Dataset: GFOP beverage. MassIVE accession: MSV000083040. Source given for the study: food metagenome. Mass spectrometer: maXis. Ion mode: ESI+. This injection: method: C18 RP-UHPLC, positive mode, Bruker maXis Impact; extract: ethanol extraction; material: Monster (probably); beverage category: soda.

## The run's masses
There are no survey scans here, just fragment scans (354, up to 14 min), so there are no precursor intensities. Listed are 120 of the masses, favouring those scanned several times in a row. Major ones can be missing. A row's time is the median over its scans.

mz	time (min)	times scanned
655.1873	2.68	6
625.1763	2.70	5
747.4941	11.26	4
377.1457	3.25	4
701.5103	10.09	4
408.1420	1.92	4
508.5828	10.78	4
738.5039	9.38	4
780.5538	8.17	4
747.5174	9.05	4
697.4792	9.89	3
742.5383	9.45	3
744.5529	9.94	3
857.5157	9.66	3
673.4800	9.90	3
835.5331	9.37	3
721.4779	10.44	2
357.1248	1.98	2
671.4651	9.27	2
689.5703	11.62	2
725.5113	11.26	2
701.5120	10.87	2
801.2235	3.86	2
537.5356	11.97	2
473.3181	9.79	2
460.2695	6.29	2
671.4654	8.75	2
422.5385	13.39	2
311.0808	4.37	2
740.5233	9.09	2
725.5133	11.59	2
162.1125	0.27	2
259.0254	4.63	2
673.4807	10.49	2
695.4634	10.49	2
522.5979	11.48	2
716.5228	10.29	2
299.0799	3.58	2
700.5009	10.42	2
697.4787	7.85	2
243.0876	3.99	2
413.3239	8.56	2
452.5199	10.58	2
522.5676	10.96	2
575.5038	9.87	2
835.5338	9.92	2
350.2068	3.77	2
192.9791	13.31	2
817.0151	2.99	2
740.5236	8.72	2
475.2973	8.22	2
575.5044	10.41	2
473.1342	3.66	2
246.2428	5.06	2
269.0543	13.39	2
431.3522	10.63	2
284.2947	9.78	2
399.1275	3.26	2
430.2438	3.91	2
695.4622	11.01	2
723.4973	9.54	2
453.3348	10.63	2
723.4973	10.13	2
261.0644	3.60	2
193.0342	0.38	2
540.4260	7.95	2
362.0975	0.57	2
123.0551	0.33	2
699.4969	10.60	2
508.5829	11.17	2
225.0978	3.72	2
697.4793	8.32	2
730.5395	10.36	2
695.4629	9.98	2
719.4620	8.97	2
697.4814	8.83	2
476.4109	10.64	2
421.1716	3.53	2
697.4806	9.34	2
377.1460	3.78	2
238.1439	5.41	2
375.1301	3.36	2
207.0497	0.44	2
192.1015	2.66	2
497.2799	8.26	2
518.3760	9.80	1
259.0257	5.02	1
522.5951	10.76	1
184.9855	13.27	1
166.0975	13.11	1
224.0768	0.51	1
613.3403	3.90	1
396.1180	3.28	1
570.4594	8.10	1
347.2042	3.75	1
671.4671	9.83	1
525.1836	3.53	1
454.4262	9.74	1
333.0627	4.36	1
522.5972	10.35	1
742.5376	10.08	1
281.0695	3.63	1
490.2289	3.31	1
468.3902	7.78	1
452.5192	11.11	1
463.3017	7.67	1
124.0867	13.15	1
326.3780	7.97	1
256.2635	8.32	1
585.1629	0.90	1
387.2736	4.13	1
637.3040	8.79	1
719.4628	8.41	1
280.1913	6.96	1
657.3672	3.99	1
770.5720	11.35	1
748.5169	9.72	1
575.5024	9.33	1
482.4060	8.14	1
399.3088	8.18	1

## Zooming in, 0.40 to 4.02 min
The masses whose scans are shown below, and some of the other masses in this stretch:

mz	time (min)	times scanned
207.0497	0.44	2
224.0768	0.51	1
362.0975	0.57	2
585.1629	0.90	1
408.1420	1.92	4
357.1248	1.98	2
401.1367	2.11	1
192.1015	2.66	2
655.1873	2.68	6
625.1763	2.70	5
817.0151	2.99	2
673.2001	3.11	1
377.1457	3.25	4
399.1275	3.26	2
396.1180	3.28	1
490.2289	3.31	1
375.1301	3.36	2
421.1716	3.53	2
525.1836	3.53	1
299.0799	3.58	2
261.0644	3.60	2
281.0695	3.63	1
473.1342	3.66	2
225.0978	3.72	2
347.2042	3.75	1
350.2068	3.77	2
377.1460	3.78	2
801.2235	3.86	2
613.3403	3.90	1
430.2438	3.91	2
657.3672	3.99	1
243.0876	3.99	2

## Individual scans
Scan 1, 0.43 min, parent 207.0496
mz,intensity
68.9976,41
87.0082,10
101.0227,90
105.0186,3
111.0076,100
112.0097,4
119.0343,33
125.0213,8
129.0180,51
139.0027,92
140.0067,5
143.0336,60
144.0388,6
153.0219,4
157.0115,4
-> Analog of Citric acid (O=C(O)CC(O)(CC(=O)O)C(=O)O); mass difference +14.0157, +CH2. So [M+H]+ of C7H10O7. The link is tentative.
Fragment ions:
- m/z 68.9976 C3HO2+
- m/z 87.0082 C3H3O3+
- m/z 101.0227 C4H5O3+
- m/z 111.0076 C5H3O3+
- m/z 129.0180 C5H5O4+
- m/z 143.0336 C6H7O4+

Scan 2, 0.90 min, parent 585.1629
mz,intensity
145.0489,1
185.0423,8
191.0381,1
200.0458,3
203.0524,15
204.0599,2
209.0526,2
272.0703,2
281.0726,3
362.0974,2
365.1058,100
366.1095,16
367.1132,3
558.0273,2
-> Ion C20H34NaO18+, likely [M+Na]+ of C20H34O18; structure open. Estimated probability 0.82.
Chance of each structure for C20H34O18 [M+Na]+:
- O=C(O)C1(OC2C(O)C(CO)OC(OC3C(CO)OC(O)C(O)C3O)C2O)CC(O)C(O)C(C(O)CO)O1 (in silico), p=13%
- CC(=O)OC1(OC2C(CO)OC(OC3C(CO)OC(O)C(O)C3O)C(O)C2O)OC(CO)C(O)C(O)C1O, p=3%
- none of these, p=84%
Fragment ions:
- m/z 185.0423 C6H10NaO5+
- m/z 203.0524 C6H12NaO6+

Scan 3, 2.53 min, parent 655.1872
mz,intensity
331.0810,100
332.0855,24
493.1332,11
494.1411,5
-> The ion is C29H35O17+. Estimated probability 0.99.
Fragment ions:
- m/z 331.0810 C17H15O7+
- m/z 493.1332 C23H25O12+

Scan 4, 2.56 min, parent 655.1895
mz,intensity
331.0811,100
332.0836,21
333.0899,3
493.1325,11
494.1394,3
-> The ion is C29H35O17+. Estimated probability 0.99.
Fragment ions:
- m/z 331.0811 C17H15O7+
- m/z 493.1325 C23H25O12+

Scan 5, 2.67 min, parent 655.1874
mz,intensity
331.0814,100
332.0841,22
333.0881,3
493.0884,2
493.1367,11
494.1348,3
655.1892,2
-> The ion is C29H35O17+. Estimated probability 0.99.
Fragment ions:
- m/z 331.0814 C17H15O7+
- m/z 655.1892 precursor

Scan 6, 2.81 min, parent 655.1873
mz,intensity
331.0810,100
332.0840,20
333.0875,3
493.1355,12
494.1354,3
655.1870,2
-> The ion is C29H35O17+. Estimated probability 0.99.
Fragment ions:
- m/z 331.0810 C17H15O7+
- m/z 655.1870 precursor

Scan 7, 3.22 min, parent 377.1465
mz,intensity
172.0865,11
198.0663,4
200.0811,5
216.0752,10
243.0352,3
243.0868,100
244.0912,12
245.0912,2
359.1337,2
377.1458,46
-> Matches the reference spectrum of Riboflavin. Formula C17H20N4O6, ion [M+H]+, structure Cc1cc2nc3c(=O)[nH]c(=O)nc-3n(CC(O)C(O)C(O)CO)c2cc1C.
Fragment ions:
- m/z 172.0865 C10H10N3+
- m/z 198.0663 C11H8N3O+
- m/z 200.0811 C11H10N3O+
- m/z 359.1337 C17H19N4O5+
- m/z 377.1458 precursor

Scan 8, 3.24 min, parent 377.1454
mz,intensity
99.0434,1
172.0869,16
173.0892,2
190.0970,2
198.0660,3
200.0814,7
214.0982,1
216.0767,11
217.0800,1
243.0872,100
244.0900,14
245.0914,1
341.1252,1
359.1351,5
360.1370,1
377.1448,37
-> C17H20N4O6, seen as [M+H]+. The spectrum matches Riboflavin, Cc1cc2c(cc1C)nc1c(=O)[nH]c(=O)nc-1n2CC(O)C(O)C(O)CO (MSI level 2).
Fragment ions:
- m/z 99.0434 C5H7O2+
- m/z 172.0869 C10H10N3+
- m/z 198.0660 C11H8N3O+
- m/z 200.0814 C11H10N3O+
- m/z 243.0872 C12H11N4O2+ from *n1c2nc(=O)[nH]c(=O)c-2nc2cc(C)c(C)cc21
- m/z 341.1252 C17H17N4O4+
- m/z 359.1351 C17H19N4O5+
- m/z 377.1448 precursor

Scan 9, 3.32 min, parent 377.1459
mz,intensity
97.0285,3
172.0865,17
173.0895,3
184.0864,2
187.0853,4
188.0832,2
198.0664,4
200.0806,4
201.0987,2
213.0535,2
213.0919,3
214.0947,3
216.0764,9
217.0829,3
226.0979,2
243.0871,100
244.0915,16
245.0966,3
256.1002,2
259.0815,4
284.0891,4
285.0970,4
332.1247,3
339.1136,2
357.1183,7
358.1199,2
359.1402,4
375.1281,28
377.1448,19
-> The ion is C17H21N4O6+. Estimated probability 1.00. Class: Pteridines and derivatives.
Fragment ions:
- m/z 172.0865 C10H10N3+
- m/z 187.0853 C11H11N2O+
- m/z 216.0764 C11H10N3O2+
- m/z 243.0871 C12H11N4O2+
- m/z 259.0815 C12H11N4O3+
- m/z 285.0970 C14H13N4O3+
- m/z 377.1448 precursor

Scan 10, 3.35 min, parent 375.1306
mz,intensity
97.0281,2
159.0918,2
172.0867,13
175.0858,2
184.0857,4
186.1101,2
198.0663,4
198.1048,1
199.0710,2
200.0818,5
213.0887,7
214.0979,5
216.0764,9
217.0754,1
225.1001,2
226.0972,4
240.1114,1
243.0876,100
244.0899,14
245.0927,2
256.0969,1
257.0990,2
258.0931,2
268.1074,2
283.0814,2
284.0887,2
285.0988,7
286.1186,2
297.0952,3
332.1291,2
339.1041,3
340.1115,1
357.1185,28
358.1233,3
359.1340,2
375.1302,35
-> Ion C17H19N4O6+, likely [M+H]+ of C17H18N4O6; structure open. Estimated probability 0.95.
Chance of each structure for C17H18N4O6 [M+H]+:
- Cc1cc2nc3c(=O)[nH]c(=O)nc-3n(CC(O)C(O)C(=O)CO)c2cc1C, p=27%
- Cc1cc2nc3c(=O)[nH]c(=O)nc-3n(CC3OC(O)C(O)C3O)c2cc1C, p=6%
- none of these, p=67%
Fragment ions:
- m/z 172.0867 C10H10N3+
- m/z 198.0663 C11H8N3O+
- m/z 200.0818 C11H10N3O+
- m/z 214.0979 C12H12N3O+
- m/z 216.0764 C11H10N3O2+
- m/z 243.0876 C12H11N4O2+
- m/z 357.1185 C17H17N4O5+
- m/z 375.1302 precursor

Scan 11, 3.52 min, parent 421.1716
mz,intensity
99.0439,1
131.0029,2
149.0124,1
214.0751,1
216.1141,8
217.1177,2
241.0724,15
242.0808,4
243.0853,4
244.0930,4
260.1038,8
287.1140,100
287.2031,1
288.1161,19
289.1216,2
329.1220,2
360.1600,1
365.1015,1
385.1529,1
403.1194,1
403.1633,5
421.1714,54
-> Ion C19H25N4O7+, likely [M+H]+ of C19H24N4O7; structure open. Estimated probability 0.94.
Chance of each structure for C19H24N4O7 [M+H]+:
- Cc1cc2nc3c(=O)[nH]c(=O)nc-3n(CC(O)C(O)C(O)CO)c2cc1CCCO (in silico), p=8%
- Cc1cc2nc3c(=O)n(C(C)O)c(=O)nc-3n(CC(O)C(O)C(O)CO)c2cc1C, p=4%
- none of these, p=88%
Fragment ions:
- m/z 241.0724 C12H9N4O2+
- m/z 242.0808 C14H12NO3+
- m/z 243.0853 C11H15O6+
- m/z 287.1140 C14H15N4O3+
- m/z 421.1714 precursor

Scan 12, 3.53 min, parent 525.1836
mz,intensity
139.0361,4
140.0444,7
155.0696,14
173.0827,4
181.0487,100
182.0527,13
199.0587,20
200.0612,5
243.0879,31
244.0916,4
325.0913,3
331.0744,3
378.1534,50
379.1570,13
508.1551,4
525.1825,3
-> No confident formula. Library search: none.

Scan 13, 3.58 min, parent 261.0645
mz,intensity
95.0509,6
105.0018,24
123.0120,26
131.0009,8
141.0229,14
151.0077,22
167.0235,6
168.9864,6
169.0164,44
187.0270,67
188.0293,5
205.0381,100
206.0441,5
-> Likely calcium adduct ion: CaC9H17O6+. Estimated probability 0.76.

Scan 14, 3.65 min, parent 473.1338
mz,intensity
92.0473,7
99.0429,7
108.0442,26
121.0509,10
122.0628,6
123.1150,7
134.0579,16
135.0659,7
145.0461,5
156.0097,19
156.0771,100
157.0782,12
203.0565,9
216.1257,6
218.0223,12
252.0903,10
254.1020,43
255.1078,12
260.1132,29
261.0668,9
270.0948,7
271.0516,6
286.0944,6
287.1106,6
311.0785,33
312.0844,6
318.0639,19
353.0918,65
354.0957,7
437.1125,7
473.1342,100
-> Ion C18H25N4O9S+, likely [M+H]+ of C18H24N4O9S; structure open. Estimated probability 0.97. Class: Benzene and substituted derivatives.
Chance of each structure for C18H24N4O9S [M+H]+:
- COc1cc(NS(=O)(=O)c2ccc(NC3OC(CO)C(O)C(O)C3O)cc2)nc(OC)n1 (in silico), p=18%
- none of these, p=82%
Fragment ions:
- m/z 108.0442 C6H6NO+
- m/z 121.0509 C5H5N4+
- m/z 122.0628 C4H12NOS+
- m/z 156.0097 C4H4N4OS+•
- m/z 156.0771 C6H10N3O2+
- m/z 203.0565 C9H7N4O2+
- m/z 252.0903 C9H18NO5S+
- m/z 254.1020 C12H16NO5+
- m/z 260.1132 C11H18NO6+
- m/z 261.0668 C4H13N4O9+
- m/z 270.0948 C16H16NOS+
- m/z 271.0516 C5H11N4O9+
- m/z 286.0944 C9H20NO7S+
- m/z 311.0785 C11H19O8S+
- m/z 318.0639 C12H16NO7S+
- m/z 353.0918 C14H17N4O5S+
- m/z 437.1125 C18H21N4O7S+
- m/z 473.1342 precursor

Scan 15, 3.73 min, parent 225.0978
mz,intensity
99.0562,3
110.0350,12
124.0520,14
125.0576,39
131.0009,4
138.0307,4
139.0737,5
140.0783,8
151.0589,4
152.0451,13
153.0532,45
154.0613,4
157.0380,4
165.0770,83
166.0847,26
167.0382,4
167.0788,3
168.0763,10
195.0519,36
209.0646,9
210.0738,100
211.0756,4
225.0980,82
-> Ion C9H13N4O3+, likely [M+H]+ of C9H12N4O3; structure open. Estimated probability 0.98. Class: Imidazopyrimidines.
Chance of each structure for C9H12N4O3 [M+H]+:
- 8-methoxy-1,3,7-trimethylpurine-2,6-dione, COc1nc2c(c(=O)n(C)c(=O)n2C)n1C, p=18%
- Theacrine, Cn1c(=O)c2c(n(C)c1=O)n(C)c(=O)n2C, p=12%
- 8-methoxy-1,3,9-trimethylpurine-2,6-dione, COc1nc2c(=O)n(C)c(=O)n(C)c2n1C, p=5%
- Methylliberine, COc1nc2c(c(=O)n1C)n(C)c(=O)n2C, p=4%
- none of these, p=61%
Fragment ions:
- m/z 110.0350 C4H4N3O+
- m/z 124.0520 C7H8O2+•
- m/z 125.0576 C5H7N3O+•
- m/z 152.0451 C6H6N3O2+
- m/z 153.0532 C6H7N3O2+•
- m/z 154.0613 C6H8N3O2+
- m/z 165.0770 C7H9N4O+
- m/z 166.0847 C7H10N4O+•
- m/z 168.0763 C7H10N3O2+
- m/z 210.0738 C8H10N4O3+•
- m/z 225.0980 precursor

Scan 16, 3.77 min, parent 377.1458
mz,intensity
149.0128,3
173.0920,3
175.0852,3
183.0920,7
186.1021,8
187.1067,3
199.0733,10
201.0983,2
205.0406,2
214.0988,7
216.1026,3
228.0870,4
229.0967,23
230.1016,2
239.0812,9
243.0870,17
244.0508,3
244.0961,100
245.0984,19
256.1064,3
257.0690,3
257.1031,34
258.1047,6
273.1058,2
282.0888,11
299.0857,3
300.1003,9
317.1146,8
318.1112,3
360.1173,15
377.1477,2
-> Likely Riboflavin, Cc1cc2nc3c(=O)[nH]c(=O)nc-3n(CC(O)C(O)C(O)CO)c2cc1C (C17H20N4O6, [M+H]+). Estimated probability 0.77.
Chance of each structure for C17H20N4O6 [M+H]+:
- Riboflavin, Cc1cc2nc3c(=O)[nH]c(=O)nc-3n(CC(O)C(O)C(O)CO)c2cc1C, p=77%
- none of these, p=23%
Fragment ions:
- m/z 183.0920 C12H11N2+
- m/z 186.1021 C11H12N3+
- m/z 229.0967 C13H13N2O2+
- m/z 239.0812 C14H11N2O2+
- m/z 243.0870 C12H11N4O2+ from *n1c2nc(=O)[nH]c(=O)c-2nc2cc(C)c(C)cc21
- m/z 244.0961 C14H14NO3+
- m/z 257.1031 C13H13N4O2+ from *Cn1c2nc(=O)[nH]c(=O)c-2nc2cc(C)c(C)cc21
- m/z 360.1173 C17H18N3O6+
- m/z 377.1477 precursor

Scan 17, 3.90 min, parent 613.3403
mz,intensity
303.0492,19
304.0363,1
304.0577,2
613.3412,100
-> The ion is C26H54NaO14+. This ion alone may not settle the call.

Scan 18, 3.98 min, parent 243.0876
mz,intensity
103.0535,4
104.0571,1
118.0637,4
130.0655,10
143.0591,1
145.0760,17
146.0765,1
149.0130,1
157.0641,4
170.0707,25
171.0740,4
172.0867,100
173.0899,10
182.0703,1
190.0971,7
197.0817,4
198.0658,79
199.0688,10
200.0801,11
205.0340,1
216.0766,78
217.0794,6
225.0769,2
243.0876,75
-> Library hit: lumichrome; C12H10N4O2; [M+H]+; Cc1cc2nc3nc(O)nc(O)c3nc2cc1C.
Fragment ions:
- m/z 103.0535 C8H7+
- m/z 130.0655 C9H8N+
- m/z 145.0760 C9H9N2+
- m/z 170.0707 C10H8N3+
- m/z 172.0867 C10H10N3+
- m/z 182.0703 C11H8N3+
- m/z 197.0817 C11H9N4+
- m/z 198.0658 C11H8N3O+
- m/z 216.0766 C11H10N3O2+
- m/z 243.0876 precursor

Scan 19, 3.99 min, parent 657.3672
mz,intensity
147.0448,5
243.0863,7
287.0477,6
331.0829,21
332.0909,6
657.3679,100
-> The ion is C28H58NaO15+. This ion alone may not settle the call.

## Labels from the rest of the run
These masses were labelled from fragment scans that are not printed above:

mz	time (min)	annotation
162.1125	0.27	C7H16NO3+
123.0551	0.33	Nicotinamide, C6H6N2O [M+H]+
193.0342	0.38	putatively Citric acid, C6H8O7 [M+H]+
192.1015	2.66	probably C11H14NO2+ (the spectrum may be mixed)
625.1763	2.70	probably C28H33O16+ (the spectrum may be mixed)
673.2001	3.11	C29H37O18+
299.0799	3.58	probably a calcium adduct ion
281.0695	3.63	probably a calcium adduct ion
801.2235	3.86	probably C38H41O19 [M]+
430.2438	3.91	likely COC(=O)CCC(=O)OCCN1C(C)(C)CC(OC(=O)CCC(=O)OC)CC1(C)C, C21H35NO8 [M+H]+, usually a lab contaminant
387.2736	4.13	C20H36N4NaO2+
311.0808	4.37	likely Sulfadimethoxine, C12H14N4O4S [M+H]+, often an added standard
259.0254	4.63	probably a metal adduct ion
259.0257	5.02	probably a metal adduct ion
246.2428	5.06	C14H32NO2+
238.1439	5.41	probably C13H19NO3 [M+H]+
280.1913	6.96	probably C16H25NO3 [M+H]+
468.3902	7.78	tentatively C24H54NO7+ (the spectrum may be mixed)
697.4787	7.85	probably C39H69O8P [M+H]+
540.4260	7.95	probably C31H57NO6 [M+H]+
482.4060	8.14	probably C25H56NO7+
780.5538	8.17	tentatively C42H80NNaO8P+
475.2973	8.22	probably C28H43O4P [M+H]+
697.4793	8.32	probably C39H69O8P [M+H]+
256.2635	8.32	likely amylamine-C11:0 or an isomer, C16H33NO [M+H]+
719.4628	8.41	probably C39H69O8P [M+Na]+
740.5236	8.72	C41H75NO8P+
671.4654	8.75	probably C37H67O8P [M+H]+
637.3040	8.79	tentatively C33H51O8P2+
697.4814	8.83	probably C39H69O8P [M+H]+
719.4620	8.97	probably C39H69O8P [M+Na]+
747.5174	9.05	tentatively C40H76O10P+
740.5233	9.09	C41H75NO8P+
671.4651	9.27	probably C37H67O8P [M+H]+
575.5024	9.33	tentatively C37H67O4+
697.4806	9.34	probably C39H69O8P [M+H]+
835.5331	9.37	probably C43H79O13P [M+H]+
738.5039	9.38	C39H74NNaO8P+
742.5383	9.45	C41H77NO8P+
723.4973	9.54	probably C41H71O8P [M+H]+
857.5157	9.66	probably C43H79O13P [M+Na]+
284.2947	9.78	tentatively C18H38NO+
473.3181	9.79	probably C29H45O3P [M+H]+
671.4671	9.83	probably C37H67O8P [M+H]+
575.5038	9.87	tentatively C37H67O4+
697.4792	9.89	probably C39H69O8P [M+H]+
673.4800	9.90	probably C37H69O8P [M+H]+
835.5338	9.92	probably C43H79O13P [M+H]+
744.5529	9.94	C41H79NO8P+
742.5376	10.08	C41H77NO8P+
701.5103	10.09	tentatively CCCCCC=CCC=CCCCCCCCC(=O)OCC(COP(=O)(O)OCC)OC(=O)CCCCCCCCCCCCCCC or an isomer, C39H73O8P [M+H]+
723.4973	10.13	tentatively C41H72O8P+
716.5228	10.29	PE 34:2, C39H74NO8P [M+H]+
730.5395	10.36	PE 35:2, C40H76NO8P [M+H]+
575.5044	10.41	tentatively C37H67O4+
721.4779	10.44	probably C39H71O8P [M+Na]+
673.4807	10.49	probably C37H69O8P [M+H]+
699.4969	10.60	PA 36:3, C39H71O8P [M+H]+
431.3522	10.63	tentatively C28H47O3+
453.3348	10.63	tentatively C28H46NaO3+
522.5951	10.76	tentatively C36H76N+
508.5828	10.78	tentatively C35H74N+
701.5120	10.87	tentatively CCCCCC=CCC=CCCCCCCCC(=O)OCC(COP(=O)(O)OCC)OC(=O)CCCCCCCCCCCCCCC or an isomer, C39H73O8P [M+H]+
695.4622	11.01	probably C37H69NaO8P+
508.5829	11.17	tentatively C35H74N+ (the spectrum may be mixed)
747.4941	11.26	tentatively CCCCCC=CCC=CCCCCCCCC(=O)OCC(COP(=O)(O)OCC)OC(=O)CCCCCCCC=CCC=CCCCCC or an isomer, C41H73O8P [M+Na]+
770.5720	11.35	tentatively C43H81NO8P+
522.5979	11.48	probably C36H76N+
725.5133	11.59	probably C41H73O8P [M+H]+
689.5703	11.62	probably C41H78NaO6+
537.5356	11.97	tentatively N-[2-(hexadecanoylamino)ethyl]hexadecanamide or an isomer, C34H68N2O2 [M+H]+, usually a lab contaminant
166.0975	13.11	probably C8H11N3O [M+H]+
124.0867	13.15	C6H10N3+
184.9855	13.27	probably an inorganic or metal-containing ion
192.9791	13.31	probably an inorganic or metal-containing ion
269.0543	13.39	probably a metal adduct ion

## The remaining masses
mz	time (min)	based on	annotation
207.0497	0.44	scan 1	probably C7H10O7 [M+H]+
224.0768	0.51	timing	probably [M+NH4]+ of the molecule that gives 207.0497 (C7H10O7)
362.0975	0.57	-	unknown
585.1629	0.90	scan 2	probably C20H34O18 [M+Na]+
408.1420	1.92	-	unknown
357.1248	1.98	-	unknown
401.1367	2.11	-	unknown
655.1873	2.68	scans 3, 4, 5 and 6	C29H35O17+
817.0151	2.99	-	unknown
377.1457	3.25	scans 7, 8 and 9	putatively Riboflavin, C17H20N4O6 [M+H]+
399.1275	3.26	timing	probably [M+Na]+ of the molecule that gives 377.1457 (putatively Riboflavin)
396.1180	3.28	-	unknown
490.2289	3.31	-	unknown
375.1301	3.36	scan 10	probably C17H18N4O6 [M+H]+
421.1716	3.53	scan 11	probably C19H24N4O7 [M+H]+
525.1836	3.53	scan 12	unknown
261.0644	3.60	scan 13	probably a calcium adduct ion
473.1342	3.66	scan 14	probably C18H24N4O9S [M+H]+
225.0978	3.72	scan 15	probably C9H12N4O3 [M+H]+
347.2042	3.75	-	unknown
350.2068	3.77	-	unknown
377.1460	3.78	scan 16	likely Riboflavin, C17H20N4O6 [M+H]+
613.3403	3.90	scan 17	probably C26H54NaO14+
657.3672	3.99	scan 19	probably C28H58NaO15+
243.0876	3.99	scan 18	putatively lumichrome, C12H10N4O2 [M+H]+
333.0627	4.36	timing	probably [M+Na]+ of the molecule that gives 311.0808 (likely Sulfadimethoxine), often an added standard
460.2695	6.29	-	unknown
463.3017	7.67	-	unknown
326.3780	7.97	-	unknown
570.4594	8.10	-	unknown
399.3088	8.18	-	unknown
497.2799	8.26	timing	probably [M+Na]+ of the molecule that gives 475.2973 (C28H43O4P)
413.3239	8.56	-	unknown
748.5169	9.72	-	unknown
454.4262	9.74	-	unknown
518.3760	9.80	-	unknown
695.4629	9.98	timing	probably [M+Na]+ of the molecule that gives 673.4800 (C37H69O8P)
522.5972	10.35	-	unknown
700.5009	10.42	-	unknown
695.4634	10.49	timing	probably [M+Na]+ of the molecule that gives 673.4807 (C37H69O8P)
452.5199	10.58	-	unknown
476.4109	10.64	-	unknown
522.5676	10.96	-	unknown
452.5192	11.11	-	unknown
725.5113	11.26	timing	probably [M+H]+ of the molecule that gives 747.4941 (C41H73O8P)
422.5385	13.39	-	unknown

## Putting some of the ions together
- At 0.44 min, 2 masses probably come from one molecule, C7H10O7: 207.0497 [M+H]+ and 224.0768 [M+NH4]+.
- At 3.25 min, 2 masses probably come from one molecule, putatively Riboflavin (C17H20N4O6): 377.1457 [M+H]+ and 399.1275 [M+Na]+.
- At 4.37 min, 2 masses probably come from one molecule, likely Sulfadimethoxine (C12H14N4O4S), often an added standard: 311.0808 [M+H]+ and 333.0627 [M+Na]+.
- At 8.22 min, 2 masses probably come from one molecule, C28H43O4P: 475.2973 [M+H]+ and 497.2799 [M+Na]+.
- At 9.90 min, 2 masses probably come from one molecule, C37H69O8P: 673.4800 [M+H]+ and 695.4629 [M+Na]+.
- At 10.49 min, 2 masses probably come from one molecule, C37H69O8P: 673.4807 [M+H]+ and 695.4634 [M+Na]+.
- At 11.26 min, 2 masses probably come from one molecule, tentatively CCCCCC=CCC=CCCCCCCCC(=O)OCC(COP(=O)(O)OCC)OC(=O)CCCCCCCC=CCC=CCCCCC or an isomer (C41H73O8P): 747.4941 [M+Na]+ and 725.5113 [M+H]+.